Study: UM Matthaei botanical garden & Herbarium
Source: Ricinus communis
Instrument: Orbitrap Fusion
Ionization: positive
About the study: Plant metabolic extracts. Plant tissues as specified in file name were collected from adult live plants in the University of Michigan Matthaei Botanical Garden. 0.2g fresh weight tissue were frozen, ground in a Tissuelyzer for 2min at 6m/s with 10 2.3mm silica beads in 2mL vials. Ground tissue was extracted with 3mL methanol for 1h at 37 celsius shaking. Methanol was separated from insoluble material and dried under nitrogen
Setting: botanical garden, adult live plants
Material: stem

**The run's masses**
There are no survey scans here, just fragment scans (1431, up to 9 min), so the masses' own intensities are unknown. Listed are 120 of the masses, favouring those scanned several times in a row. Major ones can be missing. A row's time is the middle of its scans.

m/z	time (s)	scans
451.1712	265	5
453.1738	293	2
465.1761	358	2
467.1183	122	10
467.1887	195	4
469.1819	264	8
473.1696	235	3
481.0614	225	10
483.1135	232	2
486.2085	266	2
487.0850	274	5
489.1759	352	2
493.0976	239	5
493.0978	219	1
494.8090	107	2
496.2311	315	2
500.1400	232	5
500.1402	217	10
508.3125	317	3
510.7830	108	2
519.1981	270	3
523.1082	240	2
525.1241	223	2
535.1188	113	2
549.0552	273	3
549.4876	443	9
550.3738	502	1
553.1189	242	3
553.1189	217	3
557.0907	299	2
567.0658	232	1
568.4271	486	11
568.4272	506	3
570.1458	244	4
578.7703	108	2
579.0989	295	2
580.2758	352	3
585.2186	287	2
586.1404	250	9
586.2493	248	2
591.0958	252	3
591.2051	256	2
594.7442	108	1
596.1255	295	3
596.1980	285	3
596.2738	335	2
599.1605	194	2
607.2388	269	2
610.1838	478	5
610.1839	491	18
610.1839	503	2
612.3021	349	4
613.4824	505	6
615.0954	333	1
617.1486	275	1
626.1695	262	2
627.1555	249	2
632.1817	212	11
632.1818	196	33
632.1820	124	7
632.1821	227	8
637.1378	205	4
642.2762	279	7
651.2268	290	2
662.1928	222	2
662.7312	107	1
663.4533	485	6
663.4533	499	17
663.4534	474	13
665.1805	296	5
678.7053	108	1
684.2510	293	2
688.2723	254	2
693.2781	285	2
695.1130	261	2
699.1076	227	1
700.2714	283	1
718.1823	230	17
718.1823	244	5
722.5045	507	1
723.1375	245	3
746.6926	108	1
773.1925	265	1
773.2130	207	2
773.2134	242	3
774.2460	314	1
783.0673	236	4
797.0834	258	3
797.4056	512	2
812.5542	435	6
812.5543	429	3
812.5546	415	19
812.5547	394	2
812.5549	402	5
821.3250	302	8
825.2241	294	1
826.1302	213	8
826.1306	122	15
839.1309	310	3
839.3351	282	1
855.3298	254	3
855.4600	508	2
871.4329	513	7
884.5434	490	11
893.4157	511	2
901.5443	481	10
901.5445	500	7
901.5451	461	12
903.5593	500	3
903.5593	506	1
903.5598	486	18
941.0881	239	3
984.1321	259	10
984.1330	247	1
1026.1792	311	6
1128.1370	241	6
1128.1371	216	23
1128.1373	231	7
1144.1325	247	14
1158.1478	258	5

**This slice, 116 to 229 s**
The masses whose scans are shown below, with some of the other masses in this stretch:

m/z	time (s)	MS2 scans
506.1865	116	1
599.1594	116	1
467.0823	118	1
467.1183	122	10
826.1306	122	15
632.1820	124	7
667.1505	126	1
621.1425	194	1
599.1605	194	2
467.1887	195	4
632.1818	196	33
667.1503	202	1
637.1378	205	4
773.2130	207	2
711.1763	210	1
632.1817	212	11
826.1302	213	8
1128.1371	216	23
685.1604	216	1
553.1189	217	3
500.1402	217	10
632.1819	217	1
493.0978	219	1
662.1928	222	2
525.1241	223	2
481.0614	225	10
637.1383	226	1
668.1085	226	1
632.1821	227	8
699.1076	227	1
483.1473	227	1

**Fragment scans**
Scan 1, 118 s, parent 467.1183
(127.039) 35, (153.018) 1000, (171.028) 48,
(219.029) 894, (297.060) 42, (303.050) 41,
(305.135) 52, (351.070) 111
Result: Ion C21H23O12+, likely [M+H]+ of C21H22O12; structure open.
Fragment ions:
  153.018 C7H5O4+
  171.028 C7H7O5+
  219.029 C11H7O5+
  297.060 C13H13O8+
  303.050 C15H11O7+
  351.070 C16H15O9+

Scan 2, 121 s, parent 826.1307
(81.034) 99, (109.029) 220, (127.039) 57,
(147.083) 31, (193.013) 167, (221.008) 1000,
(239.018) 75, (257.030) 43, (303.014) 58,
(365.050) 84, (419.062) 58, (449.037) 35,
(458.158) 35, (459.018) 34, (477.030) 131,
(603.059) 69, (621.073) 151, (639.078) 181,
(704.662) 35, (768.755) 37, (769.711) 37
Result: Ion C33H32NO24+, likely [M+NH4]+ of C33H28O24; structure open. Likely class: Tannins.
Fragment ions:
  81.034 C5H5O+
  109.029 C6H5O2+
  127.039 C6H7O3+
  193.013 C9H5O5+
  239.018 C10H7O7+
  257.030 C10H9O8+
  365.050 C16H13O10+
  419.062 C19H15O11+
  477.030 C20H13O14+
  603.059 C26H19O17+
  621.073 C26H21O18+

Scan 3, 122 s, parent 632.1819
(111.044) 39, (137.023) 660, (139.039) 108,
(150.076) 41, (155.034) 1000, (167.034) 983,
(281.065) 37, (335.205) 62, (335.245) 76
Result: Ion C26H34NO17+, likely [M+NH4]+ of C26H30O17; structure open.
Fragment ions:
  137.023 C7H5O3+
  139.039 C7H7O3+
  150.076 C5H12NO4+
  155.034 C7H7O4+
  167.034 C8H7O4+

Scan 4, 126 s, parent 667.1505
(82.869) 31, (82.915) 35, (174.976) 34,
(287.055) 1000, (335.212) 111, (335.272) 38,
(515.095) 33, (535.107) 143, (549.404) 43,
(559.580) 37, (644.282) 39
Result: Tentative composition C29H31O18+.
Candidates, with the chance of each:
  Cyanidin 3-(6''-malonylsambubioside), O=C(O)CC(=O)OCC1OC(Oc2cc3c(O)cc(O)cc3[o+]c2-c2ccc(O)c(O)c2)C(OC2OCC(O)C(O)C2O)C(O)C1O as [M]+: 0.16
  Luteolin 7-O-(2-apiosyl-6-malonyl)-glucoside, O=C(O)CC(=O)OCC1OC(Oc2cc(O)c3c(=O)cc(-c4ccc(O)c(O)c4)oc3c2)C(OC2OCC(O)(CO)C2O)C(O)C1O as [M+H]+: 0.08
  COC(=O)C1OC(OC2C(Oc3cc(O)c4c(=O)cc(-c5ccc(O)c(O)c5)oc4c3)OC(C(=O)OC)C(O)C2O)C(O)C(O)C1O as [M+H]+: 0.04
  other: 0.72
Fragment ions:
  287.055 C15H11O6+
  535.107 C24H23O14+

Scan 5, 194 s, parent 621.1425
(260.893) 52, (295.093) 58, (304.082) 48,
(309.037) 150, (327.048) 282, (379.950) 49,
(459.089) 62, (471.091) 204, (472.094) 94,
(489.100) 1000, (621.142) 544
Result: Ion C26H30NaO16+, likely [M+Na]+ of C26H30O16; structure open.
Fragment ions:
  295.093 C16H16NaO4+
  309.037 C15H10NaO6+
  327.048 C15H12NaO7+
  459.089 C20H20NaO11+
  489.100 C21H22NaO12+
  621.142 C26H30NaO16+ precursor

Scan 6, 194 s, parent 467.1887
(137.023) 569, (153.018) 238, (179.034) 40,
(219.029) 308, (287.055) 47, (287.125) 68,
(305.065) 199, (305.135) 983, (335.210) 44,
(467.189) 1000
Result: Ion C21H32NaO10+, likely [M+Na]+ of C21H32O10; structure open.
Fragment ions:
  137.023 C7H5O3+
  153.018 C7H5O4+
  179.034 C9H7O4+
  219.029 C11H7O5+
  287.125 C15H20NaO4+
  305.135 C15H22NaO5+
  467.189 C21H32NaO10+ precursor

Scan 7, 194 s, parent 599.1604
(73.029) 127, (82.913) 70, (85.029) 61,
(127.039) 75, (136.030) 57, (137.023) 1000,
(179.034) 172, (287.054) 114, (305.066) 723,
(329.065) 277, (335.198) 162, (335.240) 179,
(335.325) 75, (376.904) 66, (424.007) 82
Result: Elutes with scan 5, and the two masses fit one molecule, C26H30O16, as [M+Na]+ there and [M+H]+ here. So this ion is probably C26H31O16+.
Fragment ions:
  73.029 C3H5O2+
  85.029 C4H5O2+
  127.039 C6H7O3+
  137.023 C7H5O3+
  179.034 C9H7O4+
  305.066 C15H13O7+
  329.065 C17H13O7+

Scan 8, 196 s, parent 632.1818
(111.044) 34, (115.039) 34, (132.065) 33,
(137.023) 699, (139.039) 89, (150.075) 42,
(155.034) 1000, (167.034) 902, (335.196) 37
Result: Ion C26H34NO17+, likely [M+NH4]+ of C26H30O17; structure open.
Fragment ions:
  137.023 C7H5O3+
  139.039 C7H7O3+
  150.075 C5H12NO4+
  155.034 C7H7O4+
  167.034 C8H7O4+

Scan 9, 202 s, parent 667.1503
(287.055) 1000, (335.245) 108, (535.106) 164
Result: Tentative composition C29H31O18+.
Candidates, with the chance of each:
  Cyanidin 3-(6''-malonylsambubioside), O=C(O)CC(=O)OCC1OC(Oc2cc3c(O)cc(O)cc3[o+]c2-c2ccc(O)c(O)c2)C(OC2OCC(O)C(O)C2O)C(O)C1O as [M]+: 0.16
  Luteolin 7-O-(2-apiosyl-6-malonyl)-glucoside, O=C(O)CC(=O)OCC1OC(Oc2cc(O)c3c(=O)cc(-c4ccc(O)c(O)c4)oc3c2)C(OC2OCC(O)(CO)C2O)C(O)C1O as [M+H]+: 0.12
  other: 0.72
Fragment ions:
  287.055 C15H11O6+
  535.106 C24H23O14+

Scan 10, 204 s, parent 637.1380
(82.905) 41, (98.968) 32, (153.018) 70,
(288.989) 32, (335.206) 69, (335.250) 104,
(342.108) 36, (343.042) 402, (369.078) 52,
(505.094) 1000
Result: Ion C26H30NaO17+, likely [M+Na]+ of C26H30O17; structure open.
Fragment ions:
  153.018 C7H5O4+
  343.042 C15H12NaO8+
  369.078 C14H18NaO10+
  505.094 C21H22NaO13+

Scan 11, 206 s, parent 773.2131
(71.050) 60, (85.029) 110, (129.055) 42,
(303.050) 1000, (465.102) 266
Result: Ion C33H41O21+, likely [M+H]+ of C33H40O21; structure open. Likely class: Flavonoids.
Candidates for C33H40O21 [M+H]+, with the chance of each:
  CC1OC(OC2C(Oc3c(-c4ccc(O)c(O)c4)oc4cc(OC5OC(CO)C(O)C(O)C5O)cc(O)c4c3=O)OC(CO)C(O)C2O)C(O)C(O)C1O: 0.08
  CC1OC(OCC2OC(Oc3c(-c4ccc(O)cc4)oc4cc(O)c(OC5OC(CO)C(O)C(O)C5O)c(O)c4c3=O)C(O)C(O)C2O)C(O)C(O)C1O: 0.04
  CC1OC(OCC2OC(Oc3cc(O)c4c(=O)c(OC5OC(CO)C(O)C(O)C5O)c(-c5ccc(O)c(O)c5)oc4c3)C(O)C(O)C2O)C(O)C(O)C1O: 0.03
  other: 0.85
Fragment ions:
  71.050 C4H7O+
  85.029 C4H5O2+
  129.055 C6H9O3+
  303.050 C15H11O7+
  465.102 C21H21O12+

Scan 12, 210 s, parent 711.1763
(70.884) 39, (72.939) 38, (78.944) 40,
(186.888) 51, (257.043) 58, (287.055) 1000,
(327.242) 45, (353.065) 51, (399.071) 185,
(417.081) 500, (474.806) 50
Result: Tentative composition C31H35O19+.
Candidates for C31H35O19 [M]+, with the chance of each:
  COC(=O)CC(=O)OCC1OC(Oc2cc3c(O)cc(O)cc3[o+]c2-c2ccc(O)c(O)c2)C(O)C(OC2OC(CO)C(O)C(O)C2O)C1O: 0.11
  other: 0.89
Fragment ions:
  287.055 C15H11O6+
  353.065 C19H13O7+
  399.071 C20H15O9+
  417.081 C20H17O10+

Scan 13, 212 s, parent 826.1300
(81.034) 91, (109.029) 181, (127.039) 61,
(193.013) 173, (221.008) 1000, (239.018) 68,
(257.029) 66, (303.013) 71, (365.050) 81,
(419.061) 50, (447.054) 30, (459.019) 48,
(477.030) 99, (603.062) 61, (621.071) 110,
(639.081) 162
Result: Ion C33H32NO24+, likely [M+NH4]+ of C33H28O24; structure open. Likely class: Tannins.
Fragment ions:
  81.034 C5H5O+
  109.029 C6H5O2+
  127.039 C6H7O3+
  193.013 C9H5O5+
  239.018 C10H7O7+
  257.029 C10H9O8+
  365.050 C16H13O10+
  419.061 C19H15O11+
  459.019 C20H11O13+
  477.030 C20H13O14+
  603.062 C26H19O17+
  621.071 C26H21O18+
  639.081 C26H23O19+

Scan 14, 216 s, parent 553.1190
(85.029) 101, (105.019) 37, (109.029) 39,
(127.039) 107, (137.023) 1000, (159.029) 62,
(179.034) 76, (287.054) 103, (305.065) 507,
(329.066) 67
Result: Ion C24H25O15+, likely [M+H]+ of C24H24O15; structure open.
Candidates for C24H24O15 [M+H]+, with the chance of each:
  O=C(O)CC(=O)OCC1OC(OC2=C(c3cc(O)c(O)c(O)c3)OC3C=C(O)C=C(O)C3=C2)C(O)C(O)C1O: 0.11
  O=C(CC(=O)OC1OC(CO)C(O)C(O)C1O)OC1=C(c2ccc(O)c(O)c2)OC2C=C(O)C=C(O)C2C1=O: 0.03
  other: 0.86
Fragment ions:
  85.029 C4H5O2+
  127.039 C6H7O3+
  137.023 C7H5O3+
  159.029 C6H7O5+
  179.034 C9H7O4+
  287.054 C15H11O6+
  305.065 C15H13O7+
  329.066 C17H13O7+

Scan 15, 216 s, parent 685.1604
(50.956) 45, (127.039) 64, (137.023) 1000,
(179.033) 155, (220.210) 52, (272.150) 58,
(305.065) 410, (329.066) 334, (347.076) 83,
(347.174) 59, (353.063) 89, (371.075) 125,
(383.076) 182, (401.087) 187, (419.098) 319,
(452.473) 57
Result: Tentative composition C29H33O19+.
Fragment ions:
  127.039 C6H7O3+
  137.023 C7H5O3+
  179.033 C9H7O4+
  305.065 C15H13O7+
  329.066 C17H13O7+
  347.076 C17H15O8+
  371.075 C19H15O8+
  383.076 C20H15O8+
  401.087 C20H17O9+
  419.098 C20H19O10+

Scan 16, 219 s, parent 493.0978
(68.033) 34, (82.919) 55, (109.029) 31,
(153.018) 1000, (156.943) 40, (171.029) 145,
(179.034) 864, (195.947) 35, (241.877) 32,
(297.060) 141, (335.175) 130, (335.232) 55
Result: Ion C22H21O13+, likely [M+H]+ of C22H20O13; structure open.
Candidates for C22H20O13 [M+H]+, with the chance of each:
  O=C(OCC1OC(Oc2cc(O)c3c(=O)ccoc3c2)C(O)C(O)C1O)c1cc(O)c(O)c(O)c1: 0.19
  O=C(OCC1OC(Oc2cc3ccc(=O)oc3cc2O)C(O)C(O)C1O)c1cc(O)c(O)c(O)c1: 0.11
  other: 0.70
Fragment ions:
  153.018 C7H5O4+
  171.029 C7H7O5+
  179.034 C9H7O4+
  297.060 C13H13O8+

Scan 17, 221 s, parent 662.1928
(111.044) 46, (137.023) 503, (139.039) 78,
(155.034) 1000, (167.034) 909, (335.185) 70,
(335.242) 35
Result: Ion C27H36NO18+, likely [M+NH4]+ of C27H32O18; structure open.
Fragment ions:
  111.044 C6H7O2+
  137.023 C7H5O3+
  139.039 C7H7O3+
  155.034 C7H7O4+
  167.034 C8H7O4+
  335.185 C19H27O5+

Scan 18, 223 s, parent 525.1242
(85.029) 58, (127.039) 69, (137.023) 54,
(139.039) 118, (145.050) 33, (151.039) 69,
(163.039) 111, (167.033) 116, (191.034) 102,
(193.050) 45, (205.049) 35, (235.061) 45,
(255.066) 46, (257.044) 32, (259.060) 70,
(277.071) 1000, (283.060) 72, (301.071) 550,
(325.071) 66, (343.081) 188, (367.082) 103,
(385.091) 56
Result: Ion C23H25O14+, likely [M+H]+ of C23H24O14; structure open.
Fragment ions:
  85.029 C4H5O2+
  127.039 C6H7O3+
  137.023 C7H5O3+
  139.039 C7H7O3+
  151.039 C8H7O3+
  163.039 C9H7O3+
  167.033 C8H7O4+
  191.034 C10H7O4+
  193.050 C10H9O4+
  235.061 C12H11O5+
  255.066 C15H11O4+
  259.060 C14H11O5+
  277.071 C14H13O6+
  283.060 C16H11O5+
  301.071 C16H13O6+
  325.071 C18H13O6+
  343.081 C18H15O7+
  367.082 C20H15O7+
  385.091 C20H17O8+

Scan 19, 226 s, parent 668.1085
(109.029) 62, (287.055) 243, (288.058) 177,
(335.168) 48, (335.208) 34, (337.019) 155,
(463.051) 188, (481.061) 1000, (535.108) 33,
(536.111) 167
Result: Ion C27H26NO19+, likely [M+NH4]+ of C27H22O19; structure open. Likely class: Tannins.
Fragment ions:
  109.029 C6H5O2+
  287.055 C15H11O6+
  337.019 C14H9O10+
  463.051 C20H15O13+
  481.061 C20H17O14+

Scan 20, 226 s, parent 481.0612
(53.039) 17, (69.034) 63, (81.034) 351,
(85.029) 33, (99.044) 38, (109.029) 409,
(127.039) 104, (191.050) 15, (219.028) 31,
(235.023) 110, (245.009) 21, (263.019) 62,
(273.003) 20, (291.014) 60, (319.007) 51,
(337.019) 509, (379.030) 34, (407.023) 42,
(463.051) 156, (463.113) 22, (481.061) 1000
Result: Composition C20H17O14+; not identified further. Likely class: Tannins.
Fragment ions:
  69.034 C4H5O+
  81.034 C5H5O+
  85.029 C4H5O2+
  99.044 C5H7O2+
  109.029 C6H5O2+
  127.039 C6H7O3+
  219.028 C11H7O5+
  235.023 C11H7O6+
  263.019 C12H7O7+
  291.014 C13H7O8+
  337.019 C14H9O10+
  379.030 C16H11O11+
  407.023 C17H11O12+ (C3H6O2 lost)
  463.051 C20H15O13+ (H2O lost)
  481.061 C20H17O14+ precursor

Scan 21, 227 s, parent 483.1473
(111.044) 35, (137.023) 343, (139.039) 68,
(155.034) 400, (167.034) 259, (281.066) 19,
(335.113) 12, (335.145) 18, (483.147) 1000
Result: Ion C20H28NaO12+, likely [M+Na]+ of C20H28O12; structure open. This ion alone may not settle the call.
Fragment ions:
  111.044 C6H7O2+
  137.023 C7H5O3+
  139.039 C7H7O3+
  155.034 C7H7O4+
  167.034 C8H7O4+
  281.066 C13H13O7+
  483.147 C20H28NaO12+ precursor

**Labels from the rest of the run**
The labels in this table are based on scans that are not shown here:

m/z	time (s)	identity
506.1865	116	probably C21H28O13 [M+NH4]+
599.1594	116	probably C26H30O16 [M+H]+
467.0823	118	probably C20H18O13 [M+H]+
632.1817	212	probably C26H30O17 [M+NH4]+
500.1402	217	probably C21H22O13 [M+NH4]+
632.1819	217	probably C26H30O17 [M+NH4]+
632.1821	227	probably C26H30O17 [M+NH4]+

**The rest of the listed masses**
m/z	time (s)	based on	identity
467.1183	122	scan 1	probably C21H22O12 [M+H]+
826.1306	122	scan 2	probably C33H28O24 [M+NH4]+
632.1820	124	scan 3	probably C26H30O17 [M+NH4]+
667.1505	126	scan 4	tentatively C29H31O18+
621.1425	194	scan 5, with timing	probably [M+Na]+ of the molecule that gives 599.1605 (C26H30O16)
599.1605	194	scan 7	probably C26H30O16 [M+H]+
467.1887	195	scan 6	probably C21H32O10 [M+Na]+
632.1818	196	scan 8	probably C26H30O17 [M+NH4]+
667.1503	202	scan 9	tentatively C29H31O18+
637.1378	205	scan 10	probably C26H30O17 [M+Na]+
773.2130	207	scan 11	probably C33H40O21 [M+H]+
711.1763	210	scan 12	tentatively C31H35O19+
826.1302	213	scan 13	probably C33H28O24 [M+NH4]+
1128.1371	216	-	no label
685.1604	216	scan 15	tentatively C29H33O19+
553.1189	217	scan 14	probably C24H24O15 [M+H]+
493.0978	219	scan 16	probably C22H20O13 [M+H]+
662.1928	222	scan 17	probably C27H32O18 [M+NH4]+
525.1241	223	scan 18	probably C23H24O14 [M+H]+
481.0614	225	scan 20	C20H17O14+
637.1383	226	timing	probably [M+Na]+ of the molecule that gives 632.1821 (C26H30O17)
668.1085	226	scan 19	probably C27H22O19 [M+NH4]+
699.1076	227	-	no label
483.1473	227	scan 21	probably C20H28O12 [M+Na]+

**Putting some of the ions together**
- At 194 s, 2 masses probably come from one molecule, C26H30O16: 599.1605 [M+H]+ and 621.1425 [M+Na]+.
- At 227 s, 2 masses probably come from one molecule, C26H30O17: 632.1821 [M+NH4]+ and 637.1383 [M+Na]+.